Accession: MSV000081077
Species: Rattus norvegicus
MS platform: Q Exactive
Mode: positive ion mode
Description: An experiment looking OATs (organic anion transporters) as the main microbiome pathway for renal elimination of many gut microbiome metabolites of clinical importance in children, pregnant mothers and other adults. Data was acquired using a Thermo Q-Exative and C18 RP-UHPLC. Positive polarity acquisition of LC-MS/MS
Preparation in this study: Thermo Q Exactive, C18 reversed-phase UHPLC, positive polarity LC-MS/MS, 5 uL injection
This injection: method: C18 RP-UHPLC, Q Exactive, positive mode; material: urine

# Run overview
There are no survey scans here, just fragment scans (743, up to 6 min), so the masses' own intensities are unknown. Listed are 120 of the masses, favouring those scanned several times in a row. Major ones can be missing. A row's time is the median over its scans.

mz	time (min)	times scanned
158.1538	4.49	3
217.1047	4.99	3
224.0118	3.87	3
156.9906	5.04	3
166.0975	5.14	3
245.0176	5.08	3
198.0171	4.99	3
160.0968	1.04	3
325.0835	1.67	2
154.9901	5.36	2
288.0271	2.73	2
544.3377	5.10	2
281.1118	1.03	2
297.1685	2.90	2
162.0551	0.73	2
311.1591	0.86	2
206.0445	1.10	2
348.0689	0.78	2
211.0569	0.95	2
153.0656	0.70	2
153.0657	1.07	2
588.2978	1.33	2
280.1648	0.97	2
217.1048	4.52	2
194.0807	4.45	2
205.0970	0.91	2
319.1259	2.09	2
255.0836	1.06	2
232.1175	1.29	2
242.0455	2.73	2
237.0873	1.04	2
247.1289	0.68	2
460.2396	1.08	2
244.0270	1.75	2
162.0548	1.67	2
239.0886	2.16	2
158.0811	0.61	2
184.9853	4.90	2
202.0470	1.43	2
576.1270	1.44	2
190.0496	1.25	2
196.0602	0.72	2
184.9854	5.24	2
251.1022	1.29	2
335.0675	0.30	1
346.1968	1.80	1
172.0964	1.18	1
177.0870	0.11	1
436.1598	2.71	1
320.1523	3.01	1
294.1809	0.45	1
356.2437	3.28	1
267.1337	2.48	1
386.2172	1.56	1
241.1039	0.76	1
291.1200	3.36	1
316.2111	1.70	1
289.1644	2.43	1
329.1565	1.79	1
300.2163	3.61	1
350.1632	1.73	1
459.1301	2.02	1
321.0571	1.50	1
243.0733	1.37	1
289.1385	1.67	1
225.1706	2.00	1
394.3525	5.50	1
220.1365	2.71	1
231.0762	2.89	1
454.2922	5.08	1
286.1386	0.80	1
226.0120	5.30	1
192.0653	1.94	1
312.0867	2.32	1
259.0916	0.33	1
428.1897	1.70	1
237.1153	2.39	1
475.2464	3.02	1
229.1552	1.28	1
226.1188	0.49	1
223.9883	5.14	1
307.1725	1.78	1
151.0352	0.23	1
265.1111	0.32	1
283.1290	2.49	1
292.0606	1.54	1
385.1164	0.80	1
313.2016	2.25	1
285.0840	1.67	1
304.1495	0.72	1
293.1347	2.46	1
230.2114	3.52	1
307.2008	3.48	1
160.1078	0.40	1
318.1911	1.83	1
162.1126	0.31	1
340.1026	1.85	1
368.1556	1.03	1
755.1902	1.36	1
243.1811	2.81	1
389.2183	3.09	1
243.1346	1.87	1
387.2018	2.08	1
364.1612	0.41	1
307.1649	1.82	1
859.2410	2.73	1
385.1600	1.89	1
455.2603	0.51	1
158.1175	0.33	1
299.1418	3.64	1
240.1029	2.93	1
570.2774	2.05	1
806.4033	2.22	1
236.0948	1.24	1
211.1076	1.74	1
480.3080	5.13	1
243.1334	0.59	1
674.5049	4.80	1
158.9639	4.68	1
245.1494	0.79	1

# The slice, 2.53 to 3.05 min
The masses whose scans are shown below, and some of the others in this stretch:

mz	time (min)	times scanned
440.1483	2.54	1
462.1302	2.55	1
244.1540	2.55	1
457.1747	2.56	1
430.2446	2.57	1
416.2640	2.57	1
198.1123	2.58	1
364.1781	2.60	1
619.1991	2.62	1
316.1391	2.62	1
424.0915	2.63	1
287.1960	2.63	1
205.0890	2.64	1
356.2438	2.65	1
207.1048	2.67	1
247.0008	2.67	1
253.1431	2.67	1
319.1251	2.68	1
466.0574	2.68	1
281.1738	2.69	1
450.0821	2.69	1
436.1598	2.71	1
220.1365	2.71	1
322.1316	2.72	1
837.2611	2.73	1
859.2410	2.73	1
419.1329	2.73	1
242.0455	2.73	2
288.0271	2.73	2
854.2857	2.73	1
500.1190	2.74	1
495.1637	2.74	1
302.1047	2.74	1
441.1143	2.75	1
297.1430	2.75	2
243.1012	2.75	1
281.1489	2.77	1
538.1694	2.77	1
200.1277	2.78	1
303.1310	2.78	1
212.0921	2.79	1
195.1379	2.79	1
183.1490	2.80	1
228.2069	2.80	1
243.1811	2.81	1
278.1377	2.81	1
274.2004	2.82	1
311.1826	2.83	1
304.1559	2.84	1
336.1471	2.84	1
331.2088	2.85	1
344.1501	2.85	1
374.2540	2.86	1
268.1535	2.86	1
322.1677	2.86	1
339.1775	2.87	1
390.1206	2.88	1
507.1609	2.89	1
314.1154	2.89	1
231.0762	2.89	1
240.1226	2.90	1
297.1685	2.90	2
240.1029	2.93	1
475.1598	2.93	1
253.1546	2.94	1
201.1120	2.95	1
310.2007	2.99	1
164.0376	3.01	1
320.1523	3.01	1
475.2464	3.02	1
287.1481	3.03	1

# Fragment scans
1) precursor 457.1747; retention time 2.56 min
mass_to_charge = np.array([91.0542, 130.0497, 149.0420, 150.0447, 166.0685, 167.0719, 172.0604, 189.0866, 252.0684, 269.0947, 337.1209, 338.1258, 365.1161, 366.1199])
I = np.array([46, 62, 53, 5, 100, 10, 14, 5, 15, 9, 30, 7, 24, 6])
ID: Best ion formula, uncertain: C19H29N4O7S+. This ion alone may not settle the call. Estimated probability 0.84.
Annotated peaks:
- 91.0542 C7H7+
- 130.0497 C5H8NO3+
- 149.0420 C9H9S+
- 166.0685 C9H12NS+
- 172.0604 C7H10NO4+
- 189.0866 C7H13N2O4+
- 252.0684 C12H14NO3S+
- 269.0947 C12H17N2O3S+ (loss of C7H12N2O4)
- 337.1209 C16H21N2O4S+ (loss of C3H8N2O3)
- 365.1161 C17H21N2O5S+ (loss of C2H8N2O2)

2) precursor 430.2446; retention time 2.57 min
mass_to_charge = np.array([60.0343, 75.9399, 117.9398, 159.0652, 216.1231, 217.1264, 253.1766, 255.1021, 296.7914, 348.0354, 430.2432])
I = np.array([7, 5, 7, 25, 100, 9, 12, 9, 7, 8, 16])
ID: Tentatively COC(=O)CCC(=O)OCCN1C(C)(C)CC(OC(=O)CCC(=O)OC)CC1(C)C (C21H35NO8, [M+H]+). This scan alone may not settle the call. Estimated probability 0.63.
Chance of each structure for C21H35NO8 [M+H]+:
- COC(=O)CCC(=O)OCCN1C(C)(C)CC(OC(=O)CCC(=O)OC)CC1(C)C (0.63)
- something else (0.37)
Annotated peaks:
- 159.0652 C7H11O4+
- 216.1231 C10H18NO4+
- 430.2432 precursor

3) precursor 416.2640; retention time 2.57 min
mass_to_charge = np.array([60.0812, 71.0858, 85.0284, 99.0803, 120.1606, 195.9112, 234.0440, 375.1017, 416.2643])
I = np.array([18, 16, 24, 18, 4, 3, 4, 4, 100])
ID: Formula candidates: C21H38NO7+, score 0.75. If C21H38NO7+: fragments: 99.0803 C6H11O+, 85.0284 C4H5O2+, 71.0858 C5H11+.

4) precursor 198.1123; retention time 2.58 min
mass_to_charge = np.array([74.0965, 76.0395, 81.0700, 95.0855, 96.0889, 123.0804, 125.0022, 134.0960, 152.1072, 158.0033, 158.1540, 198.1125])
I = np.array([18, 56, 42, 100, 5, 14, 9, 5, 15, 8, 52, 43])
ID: Ion C10H16NO3+, likely [M+H]+ of C10H15NO3; structure open. Estimated probability 0.75. Likely class: Carboxylic acids and derivatives.
Annotated peaks:
- 74.0965 C4H12N+ (loss of C6H4O3)
- 76.0395 C2H6NO2+ (loss of C8H10O)
- 81.0700 C6H9+ (loss of C4H7NO3)
- 95.0855 C7H11+ (loss of C3H5NO3)
- 123.0804 C8H11O+ (loss of C2H5NO2)
- 134.0960 C9H12N+ (loss of CH2O2 + H2O)
- 152.1072 C9H14NO+ (loss of CH2O2)
- 198.1125 precursor

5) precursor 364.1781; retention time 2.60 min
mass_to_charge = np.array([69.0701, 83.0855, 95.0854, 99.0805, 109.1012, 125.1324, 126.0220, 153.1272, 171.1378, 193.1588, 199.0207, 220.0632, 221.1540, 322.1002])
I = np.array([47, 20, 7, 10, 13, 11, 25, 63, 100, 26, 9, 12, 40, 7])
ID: Ion C16H30NO6S+, likely [M+H]+ of C16H29NO6S; structure open. This scan alone may not settle the call. Estimated probability 0.82.
Chance of each structure for C16H29NO6S [M+H]+:
- CCCCCC(=O)CCC(=O)CCCCC(=O)NCCS(=O)(=O)O (in silico) (0.12)
- CCCCCC(=O)CCCC(=O)CCCC(=O)NCCS(=O)(=O)O (in silico) (0.03)
- something else (0.85)
Annotated peaks:
- 69.0701 C5H9+
- 83.0855 C6H11+
- 95.0854 C7H11+
- 99.0805 C6H11O+
- 109.1012 C8H13+
- 125.1324 C9H17+
- 126.0220 C2H8NO3S+
- 153.1272 C10H17O+
- 171.1378 C10H19O2+ (loss of C6H11NO4S)
- 193.1588 C13H21O+ (loss of C3H9NO5S)
- 199.0207 C12H7OS+
- 220.0632 C8H14NO4S+ (loss of C8H16O2)
- 221.1540 C14H21O2+

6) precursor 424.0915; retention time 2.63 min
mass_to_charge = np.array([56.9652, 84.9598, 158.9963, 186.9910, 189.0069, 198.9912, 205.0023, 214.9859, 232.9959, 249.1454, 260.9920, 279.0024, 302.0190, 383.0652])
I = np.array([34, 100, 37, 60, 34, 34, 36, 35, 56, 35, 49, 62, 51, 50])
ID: Probably not a sample metabolite as such: calcium adduct ion, CaC14H25N2O8Cl+. Estimated probability 0.62.

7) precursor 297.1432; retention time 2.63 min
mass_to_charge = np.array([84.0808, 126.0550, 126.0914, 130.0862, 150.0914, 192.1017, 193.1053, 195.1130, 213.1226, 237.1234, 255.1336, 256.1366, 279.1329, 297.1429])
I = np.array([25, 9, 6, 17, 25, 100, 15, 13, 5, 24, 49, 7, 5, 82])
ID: Ion C14H21N2O5+, likely [M+H]+ of C14H20N2O5; structure open. Estimated probability 0.92.
Annotated peaks:
- 84.0808 C5H10N+
- 126.0550 C6H8NO2+ (loss of C8H13NO3)
- 126.0914 C7H12NO+ (loss of C7H9NO4)
- 130.0862 C6H12NO2+ (loss of C8H9NO3)
- 150.0914 C9H12NO+ (loss of C5H9NO4)
- 192.1017 C11H14NO2+ (loss of C3H7NO3)
- 195.1130 C10H15N2O2+ (loss of C4H6O3)
- 213.1226 C10H17N2O3+ (loss of C4H4O2)
- 237.1234 C12H17N2O3+ (loss of C2H4O2)
- 255.1336 C12H19N2O4+ (loss of C2H2O)
- 279.1329 C14H19N2O4+ (loss of H2O)
- 297.1429 precursor

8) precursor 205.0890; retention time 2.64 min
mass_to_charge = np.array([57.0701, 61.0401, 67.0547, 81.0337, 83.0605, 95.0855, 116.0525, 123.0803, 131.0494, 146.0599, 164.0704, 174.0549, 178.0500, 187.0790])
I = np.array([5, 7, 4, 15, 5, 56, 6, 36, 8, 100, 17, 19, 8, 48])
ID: Best ion formula, uncertain: C9H17O3S+. The call may need more than this one scan. Estimated probability 0.71.
Annotated peaks:
- 57.0701 C4H9+ (loss of C5H8O3S)
- 67.0547 C5H7+ (loss of C4H10O3S)
- 81.0337 C5H5O+
- 95.0855 C7H11+ (loss of C2H6O3S)
- 123.0803 C8H11O+
- 187.0790 C9H15O2S+ (loss of H2O)

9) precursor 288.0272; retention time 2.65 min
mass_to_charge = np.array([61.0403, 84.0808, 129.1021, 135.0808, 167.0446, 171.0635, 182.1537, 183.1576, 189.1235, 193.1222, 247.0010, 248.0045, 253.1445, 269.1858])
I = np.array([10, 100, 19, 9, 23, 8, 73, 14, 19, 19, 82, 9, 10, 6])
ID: Small ions: 135.0808 C9H11O+, 84.0808 C5H10N+. Often a marker: 84.0808 (lysine or pipecolate immonium); isomers are possible.

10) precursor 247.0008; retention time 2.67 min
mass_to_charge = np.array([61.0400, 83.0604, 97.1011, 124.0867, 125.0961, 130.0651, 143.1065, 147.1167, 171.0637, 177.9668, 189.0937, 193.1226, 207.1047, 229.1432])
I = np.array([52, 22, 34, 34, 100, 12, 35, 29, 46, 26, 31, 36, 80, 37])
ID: No annotation.

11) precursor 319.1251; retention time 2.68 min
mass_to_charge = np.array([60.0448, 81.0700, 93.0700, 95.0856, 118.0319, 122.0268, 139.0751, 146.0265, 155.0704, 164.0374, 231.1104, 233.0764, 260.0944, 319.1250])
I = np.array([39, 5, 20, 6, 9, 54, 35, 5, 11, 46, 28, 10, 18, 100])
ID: Best ion formula, uncertain: C14H20N2NaO5+. This ion alone may not settle the call. Estimated probability 0.65.
Annotated peaks:
- 60.0448 C2H6NO+
- 81.0700 C6H9+
- 93.0700 C7H9+
- 95.0856 C7H11+
- 139.0751 C8H11O2+ (loss of C6H9N2NaO3)
- 155.0704 C8H11O3+ (loss of C6H9N2NaO2)
- 231.1104 C11H16N2NaO2+ (loss of C3H4O3)
- 319.1250 precursor

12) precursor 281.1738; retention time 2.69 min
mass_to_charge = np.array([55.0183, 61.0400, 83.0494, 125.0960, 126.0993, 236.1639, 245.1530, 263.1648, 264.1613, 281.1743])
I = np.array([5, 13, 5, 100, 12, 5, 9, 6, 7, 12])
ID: Best ion formula, uncertain: C16H25O4+. Estimated probability 0.51.
Annotated peaks:
- 55.0183 C3H3O+
- 83.0494 C5H7O+ (loss of C11H18O3)
- 125.0960 C8H13O+ (loss of C8H12O3)
- 245.1530 C16H21O2+ (loss of 2 H2O)
- 263.1648 C16H23O3+ (loss of H2O)
- 281.1743 precursor

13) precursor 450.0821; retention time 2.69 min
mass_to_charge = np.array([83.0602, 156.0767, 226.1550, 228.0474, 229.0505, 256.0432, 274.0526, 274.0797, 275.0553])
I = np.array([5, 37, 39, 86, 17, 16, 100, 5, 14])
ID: Small ions: 156.0767 C6H10N3O2+. Formula candidates: C15H22N3O9P2+, score 0.12.

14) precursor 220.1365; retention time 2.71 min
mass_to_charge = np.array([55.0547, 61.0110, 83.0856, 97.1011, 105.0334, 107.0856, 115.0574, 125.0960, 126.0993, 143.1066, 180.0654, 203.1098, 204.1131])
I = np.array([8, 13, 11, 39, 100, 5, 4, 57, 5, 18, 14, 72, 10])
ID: Best ion formula, uncertain: C10H22NO2S+. Estimated probability 0.62.
Chance of each structure for C10H18O2S [M+NH4]+:
- O=C(CC1CCCCC1)OCCS (in silico) (0.11)
- something else (0.89)
Annotated peaks:
- 55.0547 C4H7+ (loss of C6H15NO2S)
- 61.0110 C2H5S+ (loss of C8H17NO2)
- 83.0856 C6H11+ (loss of C4H11NO2S)
- 97.1011 C7H13+ (loss of C3H9NO2S)
- 107.0856 C8H11+
- 115.0574 C6H11S+ (loss of C4H11NO2)
- 125.0960 C8H13O+
- 143.1066 C8H15O2+ (loss of C2H7NS)
- 203.1098 C10H19O2S+ (loss of NH3)

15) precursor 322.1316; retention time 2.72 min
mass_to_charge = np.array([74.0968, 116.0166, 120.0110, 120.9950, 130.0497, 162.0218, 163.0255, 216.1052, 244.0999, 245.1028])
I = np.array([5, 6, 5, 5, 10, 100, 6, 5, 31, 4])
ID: Best ion formula, uncertain: C13H24NO6S+. Estimated probability 0.51.
Annotated peaks:
- 74.0968 C4H12N+
- 116.0166 C4H6NOS+
- 120.0110 C3H6NO2S+
- 120.9950 C3H5O3S+
- 130.0497 C5H8NO3+ (loss of C8H16O3S)
- 162.0218 C5H8NO3S+ (loss of C8H16O3)
- 216.1052 C10H18NO2S+ (loss of C3H6O4)
- 244.0999 C11H18NO3S+ (loss of C2H6O3)

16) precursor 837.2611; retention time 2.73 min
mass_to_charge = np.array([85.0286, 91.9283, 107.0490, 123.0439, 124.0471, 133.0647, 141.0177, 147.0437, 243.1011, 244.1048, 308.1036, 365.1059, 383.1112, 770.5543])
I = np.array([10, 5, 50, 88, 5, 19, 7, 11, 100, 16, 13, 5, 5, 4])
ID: Best ion formula, uncertain: C42H45O18+. Estimated probability 0.51.
Annotated peaks:
- 85.0286 C4H5O2+
- 107.0490 C7H7O+
- 123.0439 C7H7O2+
- 133.0647 C9H9O+
- 141.0177 C6H5O4+
- 147.0437 C9H7O2+
- 243.1011 C15H15O3+
- 308.1036 C19H16O4+•
- 383.1112 C21H19O7+

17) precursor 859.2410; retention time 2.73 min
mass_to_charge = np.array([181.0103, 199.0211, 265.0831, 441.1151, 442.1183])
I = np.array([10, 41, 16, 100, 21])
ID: Best ion formula, uncertain: C42H44NaO18+. Estimated probability 0.78.
Annotated peaks:
- 181.0103 C6H6NaO5+
- 199.0211 C6H8NaO6+
- 265.0831 C15H14NaO3+
- 441.1151 C21H22NaO9+

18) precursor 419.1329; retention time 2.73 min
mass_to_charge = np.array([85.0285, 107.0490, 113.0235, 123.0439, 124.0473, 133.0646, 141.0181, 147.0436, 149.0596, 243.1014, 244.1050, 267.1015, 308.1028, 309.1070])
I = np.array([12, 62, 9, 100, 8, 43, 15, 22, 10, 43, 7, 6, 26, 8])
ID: Ion C21H23O9+, likely [M+H]+ of C21H22O9; structure open. Estimated probability 0.88.
Chance of each structure for C21H22O9 [M+H]+:
- Equol 7-O-glucuronide, O=C(O)C1OC(Oc2ccc3c(c2)OCC(c2ccc(O)cc2)C3)C(O)C(O)C1O (0.48)
- Equol 4'-O-glucuronide, O=C(O)C1OC(Oc2ccc(C3COc4cc(O)ccc4C3)cc2)C(O)C(O)C1O (0.11)
- something else (0.41)
Annotated peaks:
- 85.0285 C4H5O2+
- 107.0490 C7H7O+
- 113.0235 C5H5O3+
- 123.0439 C7H7O2+
- 133.0646 C9H9O+
- 141.0181 C6H5O4+
- 147.0436 C9H7O2+
- 149.0596 C9H9O2+
- 243.1014 C15H15O3+ (loss of C6H8O6)
- 267.1015 C17H15O3+ (loss of C4H8O6)

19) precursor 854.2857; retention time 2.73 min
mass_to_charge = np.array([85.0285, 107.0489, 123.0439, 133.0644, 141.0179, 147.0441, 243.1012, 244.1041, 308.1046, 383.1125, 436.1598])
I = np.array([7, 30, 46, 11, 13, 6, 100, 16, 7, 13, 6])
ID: Appears at about the same time as scan 18, and the two masses fit one molecule, C21H22O9, as [M+H]+ there and [2M+NH4]+ here. The ion is then C42H48NO18+.
Annotated peaks:
- 85.0285 C4H5O2+
- 107.0489 C7H7O+
- 123.0439 C7H7O2+
- 133.0644 C9H9O+
- 141.0179 C6H5O4+
- 147.0441 C9H7O2+
- 243.1012 C15H15O3+
- 383.1125 C21H19O7+
- 436.1598 C21H26NO9+

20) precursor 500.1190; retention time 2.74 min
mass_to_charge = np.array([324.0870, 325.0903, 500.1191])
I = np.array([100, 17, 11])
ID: Ion C19H27NNaO11S+, likely [M+Na]+ of C19H27NO11S; structure open. This ion alone may not settle the call. Estimated probability 0.87.
Annotated peaks:
- 324.0870 C13H19NNaO5S+ (loss of C6H8O6)
- 500.1191 precursor

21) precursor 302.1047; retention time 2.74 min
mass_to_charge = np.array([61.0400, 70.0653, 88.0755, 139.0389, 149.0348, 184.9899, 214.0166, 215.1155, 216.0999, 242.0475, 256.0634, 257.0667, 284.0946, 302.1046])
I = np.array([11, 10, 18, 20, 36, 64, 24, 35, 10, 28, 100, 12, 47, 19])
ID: [M+H]+ of C13H19NO5S, probably 4-[3-hydroxypropyl(propyl)sulfamoyl]benzoic acid, CCCN(CCCO)S(=O)(=O)c1ccc(C(=O)O)cc1. Estimated probability 0.75. Likely class: Benzene and substituted derivatives.
Chance of each structure for C13H19NO5S [M+H]+:
- 4-[3-hydroxypropyl(propyl)sulfamoyl]benzoic acid, CCCN(CCCO)S(=O)(=O)c1ccc(C(=O)O)cc1 (0.75)
- something else (0.25)
Annotated peaks:
- 70.0653 C4H8N+
- 88.0755 C4H10NO+
- 139.0389 C7H7O3+ (loss of C6H13NO2S)
- 184.9899 C7H5O4S+ (piece *S(=O)(=O)c1ccc(C(=O)O)cc1)
- 214.0166 C8H8NO4S+ (loss of C5H12O)
- 242.0475 C10H12NO4S+ (piece *N(CCC)S(=O)(=O)c1ccc(C(=O)O)cc1)
- 256.0634 C11H14NO4S+ (loss of C2H6O)
- 284.0946 C13H18NO4S+ (loss of H2O)
- 302.1046 precursor

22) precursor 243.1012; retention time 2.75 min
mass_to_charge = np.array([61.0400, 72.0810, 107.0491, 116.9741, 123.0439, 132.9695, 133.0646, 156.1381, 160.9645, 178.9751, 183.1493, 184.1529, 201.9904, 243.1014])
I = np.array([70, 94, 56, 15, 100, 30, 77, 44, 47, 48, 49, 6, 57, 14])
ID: Ion C15H15O3+, likely [M+H]+ of C15H14O3; structure open. Some main peaks are unassigned, so the spectrum may be mixed.

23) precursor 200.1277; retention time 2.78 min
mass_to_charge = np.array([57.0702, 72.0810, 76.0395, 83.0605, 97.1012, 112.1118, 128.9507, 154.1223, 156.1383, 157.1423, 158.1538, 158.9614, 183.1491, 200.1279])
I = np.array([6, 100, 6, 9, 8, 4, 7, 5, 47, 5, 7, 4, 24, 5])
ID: Ion C10H18NO3+, likely [M+H]+ of C10H17NO3; structure open. Estimated probability 0.70. Likely class: Carboxylic acids and derivatives.
Annotated peaks:
- 57.0702 C4H9+ (loss of C6H9NO3)
- 72.0810 C4H10N+ (loss of C6H8O3)
- 76.0395 C2H6NO2+ (loss of C8H12O)
- 97.1012 C7H13+ (loss of C3H5NO3)
- 112.1118 C7H14N+ (loss of C3H4O3)
- 154.1223 C9H16NO+ (loss of CH2O2)
- 156.1383 C9H18NO+ (loss of CO2)
- 200.1279 precursor

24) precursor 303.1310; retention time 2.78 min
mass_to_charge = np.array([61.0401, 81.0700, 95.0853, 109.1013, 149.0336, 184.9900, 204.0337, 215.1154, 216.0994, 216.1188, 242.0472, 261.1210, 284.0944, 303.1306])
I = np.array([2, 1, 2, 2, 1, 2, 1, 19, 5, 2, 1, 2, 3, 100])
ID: Best ion formula, uncertain: C14H20N2NaO4+. Estimated probability 0.85.
Annotated peaks:
- 81.0700 C6H9+
- 95.0853 C7H11+
- 109.1013 C8H13+ (loss of C6H7N2NaO4)
- 149.0336 C7H5N2O2+ (loss of C7H15NaO2)
- 215.1154 C11H16N2NaO+ (loss of C3H4O3)
- 216.0994 C11H15NNaO2+ (loss of C3H5NO2)
- 261.1210 C12H18N2NaO3+ (loss of C2H2O)
- 303.1306 precursor

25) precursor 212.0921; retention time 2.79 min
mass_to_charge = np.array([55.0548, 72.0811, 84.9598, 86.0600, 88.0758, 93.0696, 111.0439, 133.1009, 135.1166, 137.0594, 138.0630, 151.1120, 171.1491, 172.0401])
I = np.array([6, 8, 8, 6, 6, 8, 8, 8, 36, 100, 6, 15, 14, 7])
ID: Best ion formula, uncertain: C10H14NO4+. Estimated probability 0.59.
Annotated peaks:
- 55.0548 C4H7+ (loss of C6H7NO4)
- 72.0811 C4H10N+ (loss of C6H4O4)
- 86.0600 C4H8NO+ (loss of C6H6O3)
- 88.0758 C4H10NO+ (loss of C6H4O3)
- 93.0696 C7H9+ (loss of C3H5NO4)
- 111.0439 C6H7O2+ (loss of C4H7NO2)
- 137.0594 C8H9O2+ (loss of C2H5NO2)

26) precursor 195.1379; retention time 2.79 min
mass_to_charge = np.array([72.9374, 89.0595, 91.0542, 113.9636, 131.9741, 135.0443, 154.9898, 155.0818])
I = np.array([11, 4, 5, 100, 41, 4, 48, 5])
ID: Ion C12H19O2+, likely [M+H]+ of C12H18O2; structure open. Some main peaks are unassigned, so the spectrum may be mixed.

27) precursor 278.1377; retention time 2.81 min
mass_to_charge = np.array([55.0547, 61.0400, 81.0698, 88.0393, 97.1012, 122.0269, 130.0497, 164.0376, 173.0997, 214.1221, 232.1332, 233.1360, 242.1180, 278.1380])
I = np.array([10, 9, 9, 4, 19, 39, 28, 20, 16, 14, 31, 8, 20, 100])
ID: Ion formula C15H20NO4+; adduct and structure open. This scan alone may not settle the call. Estimated probability 0.93.
Annotated peaks:
- 55.0547 C4H7+
- 81.0698 C6H9+ (loss of C9H11NO4)
- 88.0393 C3H6NO2+ (loss of C12H14O2)
- 97.1012 C7H13+ (loss of C8H7NO4)
- 130.0497 C5H8NO3+ (loss of C10H12O)
- 214.1221 C14H16NO+ (loss of CH2O2 + H2O)
- 232.1332 C14H18NO2+ (loss of CH2O2)
- 242.1180 C15H16NO2+ (loss of 2 H2O)
- 278.1380 precursor

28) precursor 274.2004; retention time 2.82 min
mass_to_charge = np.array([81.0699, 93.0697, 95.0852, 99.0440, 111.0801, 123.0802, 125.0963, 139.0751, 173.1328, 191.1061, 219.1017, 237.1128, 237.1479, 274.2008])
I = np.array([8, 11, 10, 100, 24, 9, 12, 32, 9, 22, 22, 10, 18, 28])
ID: Best ion formula, uncertain: C14H28NO4+. Estimated probability 0.63.
Annotated peaks:
- 81.0699 C6H9+ (loss of C8H19NO4)
- 93.0697 C7H9+
- 95.0852 C7H11+ (loss of C7H17NO4)
- 99.0440 C5H7O2+ (loss of C9H21NO2)
- 111.0801 C7H11O+ (loss of C7H17NO3)
- 123.0802 C8H11O+
- 125.0963 C8H13O+ (loss of C6H15NO3)
- 139.0751 C8H11O2+
- 173.1328 C13H17+
- 274.2008 precursor

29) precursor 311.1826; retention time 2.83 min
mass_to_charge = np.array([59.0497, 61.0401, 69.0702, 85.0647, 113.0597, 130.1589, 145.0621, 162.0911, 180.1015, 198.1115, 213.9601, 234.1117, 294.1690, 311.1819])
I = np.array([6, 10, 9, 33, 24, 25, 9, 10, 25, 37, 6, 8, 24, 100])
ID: Small ions: 130.1589 C8H20N+, 113.0597 C6H9O2+, 85.0647 C5H9O+, 69.0702 C5H9+, 59.0497 C3H7O+.

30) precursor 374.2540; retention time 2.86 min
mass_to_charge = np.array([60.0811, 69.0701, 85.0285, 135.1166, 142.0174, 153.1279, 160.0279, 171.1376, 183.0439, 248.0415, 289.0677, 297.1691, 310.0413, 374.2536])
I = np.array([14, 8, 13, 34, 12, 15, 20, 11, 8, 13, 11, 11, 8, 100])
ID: Ion C19H36NO6+, likely [M+H]+ of C19H35NO6; structure open. This scan alone may not settle the call. Estimated probability 0.85.
Annotated peaks:
- 60.0811 C3H10N+
- 69.0701 C5H9+
- 85.0285 C4H5O2+
- 135.1166 C10H15+
- 153.1279 C10H17O+
- 171.1376 C10H19O2+
- 297.1691 C16H25O5+
- 374.2536 precursor

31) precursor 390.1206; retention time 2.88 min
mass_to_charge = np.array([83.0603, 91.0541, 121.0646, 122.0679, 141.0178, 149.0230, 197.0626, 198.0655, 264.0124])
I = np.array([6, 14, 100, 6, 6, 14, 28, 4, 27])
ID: Small ions: 121.0646 C8H9O+, 91.0541 C7H7+, 83.0603 C4H7N2+.

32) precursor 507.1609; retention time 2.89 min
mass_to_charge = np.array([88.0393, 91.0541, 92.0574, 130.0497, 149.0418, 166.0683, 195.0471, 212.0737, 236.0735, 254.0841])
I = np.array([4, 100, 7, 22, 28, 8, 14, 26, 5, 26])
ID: Best ion formula, uncertain: C24H31N2O6S2+. Estimated probability 0.86.
Annotated peaks:
- 88.0393 C3H6NO2+
- 91.0541 C7H7+
- 130.0497 C5H8NO3+
- 149.0418 C9H9S+
- 166.0683 C9H12NS+
- 195.0471 C10H11O2S+
- 212.0737 C10H14NO2S+
- 236.0735 C12H14NO2S+
- 254.0841 C12H16NO3S+

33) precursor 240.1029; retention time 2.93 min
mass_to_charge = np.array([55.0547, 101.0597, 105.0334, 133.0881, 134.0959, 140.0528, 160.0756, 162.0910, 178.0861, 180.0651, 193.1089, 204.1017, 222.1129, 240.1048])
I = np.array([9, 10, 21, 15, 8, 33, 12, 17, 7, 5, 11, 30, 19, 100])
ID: Small ions: 134.0959 C9H12N+, 101.0597 C5H9O2+, 55.0547 C4H7+.

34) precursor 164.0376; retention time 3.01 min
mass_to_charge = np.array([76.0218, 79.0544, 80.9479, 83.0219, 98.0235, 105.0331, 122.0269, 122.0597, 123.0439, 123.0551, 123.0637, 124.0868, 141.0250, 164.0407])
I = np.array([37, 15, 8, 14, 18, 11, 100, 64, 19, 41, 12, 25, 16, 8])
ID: Ion C5H10NO3S+, likely [M+H]+ of C5H9NO3S; structure open. Some main peaks are unassigned, so the spectrum may be mixed.

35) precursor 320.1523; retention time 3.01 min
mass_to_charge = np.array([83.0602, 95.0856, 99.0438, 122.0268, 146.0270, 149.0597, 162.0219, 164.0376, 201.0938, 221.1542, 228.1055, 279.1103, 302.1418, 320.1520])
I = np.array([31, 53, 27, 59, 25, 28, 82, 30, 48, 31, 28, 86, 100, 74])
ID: Best ion formula, uncertain: C14H26NO5S+. Estimated probability 0.53.
Chance of each structure for C14H25NO5S [M+H]+:
- CCCCCC1OC(O)CC1SCC(NC(C)=O)C(=O)O (0.21)
- CCCCCC(O)C(CC=O)SCC(NC(C)=O)C(=O)O (0.08)
- something else (0.71)
Annotated peaks:
- 95.0856 C7H11+
- 99.0438 C5H7O2+
- 122.0268 C3H8NO2S+ (loss of C11H18O3)
- 146.0270 C5H8NO2S+ (loss of C9H18O3)
- 149.0597 C9H9O2+
- 162.0219 C5H8NO3S+ (loss of C9H18O2)
- 164.0376 C5H10NO3S+ (loss of C9H16O2)
- 201.0938 C10H17O2S+ (loss of C4H9NO3)
- 221.1542 C14H21O2+
- 228.1055 C11H18NO2S+ (loss of C3H8O3)
- 302.1418 C14H24NO4S+ (loss of H2O)
- 320.1520 precursor

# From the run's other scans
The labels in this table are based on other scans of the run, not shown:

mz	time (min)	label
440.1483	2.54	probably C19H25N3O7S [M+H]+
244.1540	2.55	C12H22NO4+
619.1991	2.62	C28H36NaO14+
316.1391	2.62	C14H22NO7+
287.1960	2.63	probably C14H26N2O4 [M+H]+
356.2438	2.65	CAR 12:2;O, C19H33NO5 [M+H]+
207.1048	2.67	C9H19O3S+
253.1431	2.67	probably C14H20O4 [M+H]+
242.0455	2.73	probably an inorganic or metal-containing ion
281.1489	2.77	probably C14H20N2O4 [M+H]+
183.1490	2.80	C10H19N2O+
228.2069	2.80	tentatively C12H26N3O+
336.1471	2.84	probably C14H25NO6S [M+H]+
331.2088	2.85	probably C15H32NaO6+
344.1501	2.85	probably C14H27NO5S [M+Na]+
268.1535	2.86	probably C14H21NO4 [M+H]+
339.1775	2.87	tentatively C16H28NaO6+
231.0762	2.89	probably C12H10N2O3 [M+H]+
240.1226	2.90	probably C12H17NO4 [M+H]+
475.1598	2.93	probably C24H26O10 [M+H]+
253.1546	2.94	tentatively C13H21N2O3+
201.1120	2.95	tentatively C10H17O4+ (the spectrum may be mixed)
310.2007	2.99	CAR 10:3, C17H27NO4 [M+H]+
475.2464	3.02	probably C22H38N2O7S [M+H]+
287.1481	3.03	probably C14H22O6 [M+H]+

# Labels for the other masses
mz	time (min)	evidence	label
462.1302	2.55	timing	probably [M+Na]+ of the molecule that gives 440.1483 (C19H25N3O7S)
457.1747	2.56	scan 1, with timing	probably [M+NH4]+ of the molecule that gives 440.1483 (C19H25N3O7S)
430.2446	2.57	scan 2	tentatively COC(=O)CCC(=O)OCCN1C(C)(C)CC(OC(=O)CCC(=O)OC)CC1(C)C, C21H35NO8 [M+H]+, usually a lab contaminant
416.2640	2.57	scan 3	unassigned
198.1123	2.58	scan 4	probably C10H15NO3 [M+H]+
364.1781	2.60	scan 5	probably C16H29NO6S [M+H]+
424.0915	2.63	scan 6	probably a calcium adduct ion
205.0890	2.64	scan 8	tentatively C9H17O3S+
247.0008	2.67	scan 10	unassigned
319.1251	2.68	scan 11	tentatively C14H20N2NaO5+
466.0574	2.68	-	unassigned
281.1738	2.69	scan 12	tentatively C16H25O4+
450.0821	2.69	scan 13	unassigned
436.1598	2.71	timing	probably [M+NH4]+ of the molecule that gives 419.1329 (C21H22O9)
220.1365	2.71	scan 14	tentatively C10H22NO2S+
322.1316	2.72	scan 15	tentatively C13H24NO6S+
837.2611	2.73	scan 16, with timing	probably [2M+H]+ of the molecule that gives 419.1329 (C21H22O9)
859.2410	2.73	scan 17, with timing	probably [2M+Na]+ of the molecule that gives 419.1329 (C21H22O9)
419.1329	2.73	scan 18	probably C21H22O9 [M+H]+
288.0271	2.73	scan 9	unassigned
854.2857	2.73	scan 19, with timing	probably [2M+NH4]+ of the molecule that gives 419.1329 (C21H22O9)
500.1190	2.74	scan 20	probably C19H27NO11S [M+Na]+
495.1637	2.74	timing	probably [M+NH4]+ of the molecule that gives 500.1190 (C19H27NO11S)
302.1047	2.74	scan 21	likely 4-[3-hydroxypropyl(propyl)sulfamoyl]benzoic acid, C13H19NO5S [M+H]+
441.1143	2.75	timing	probably [M+Na]+ of the molecule that gives 419.1329 (C21H22O9)
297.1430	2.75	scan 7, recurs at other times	probably C14H20N2O5 [M+H]+ (perhaps background, or a peak's tail)
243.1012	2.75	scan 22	probably C15H14O3 [M+H]+ (the spectrum may be mixed)
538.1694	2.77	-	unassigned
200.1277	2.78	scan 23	probably C10H17NO3 [M+H]+
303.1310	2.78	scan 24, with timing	probably [M+Na]+ of the molecule that gives 281.1489 (C14H20N2O4)
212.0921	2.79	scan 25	tentatively C10H14NO4+
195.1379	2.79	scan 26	probably C12H18O2 [M+H]+ (the spectrum may be mixed)
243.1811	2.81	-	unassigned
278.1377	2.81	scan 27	probably C15H20NO4+
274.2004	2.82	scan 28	tentatively C14H28NO4+
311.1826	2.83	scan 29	unassigned
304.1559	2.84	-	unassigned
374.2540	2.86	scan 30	probably C19H35NO6 [M+H]+
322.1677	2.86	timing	probably [M+H]+ of the molecule that gives 344.1501 (C14H27NO5S)
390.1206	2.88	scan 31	unassigned
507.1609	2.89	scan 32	tentatively C24H31N2O6S2+
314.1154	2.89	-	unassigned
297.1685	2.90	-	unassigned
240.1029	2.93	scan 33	unassigned
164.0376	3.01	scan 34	probably C5H9NO3S [M+H]+ (the spectrum may be mixed)
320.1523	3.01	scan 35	tentatively C14H26NO5S+

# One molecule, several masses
- At 2.54 min, 3 masses probably come from one molecule, C19H25N3O7S: 440.1483 [M+H]+, 462.1302 [M+Na]+ and 457.1747 [M+NH4]+.
- At 2.73 min, 6 masses probably come from one molecule, C21H22O9: 419.1329 [M+H]+, 441.1143 [M+Na]+, 436.1598 [M+NH4]+, 837.2611 [2M+H]+, 859.2410 [2M+Na]+ and 854.2857 [2M+NH4]+.
- At 2.74 min, 2 masses probably come from one molecule, C19H27NO11S: 500.1190 [M+Na]+ and 495.1637 [M+NH4]+.
- At 2.77 min, 2 masses probably come from one molecule, C14H20N2O4: 281.1489 [M+H]+ and 303.1310 [M+Na]+.
- At 2.85 min, 2 masses probably come from one molecule, C14H27NO5S: 344.1501 [M+Na]+ and 322.1677 [M+H]+.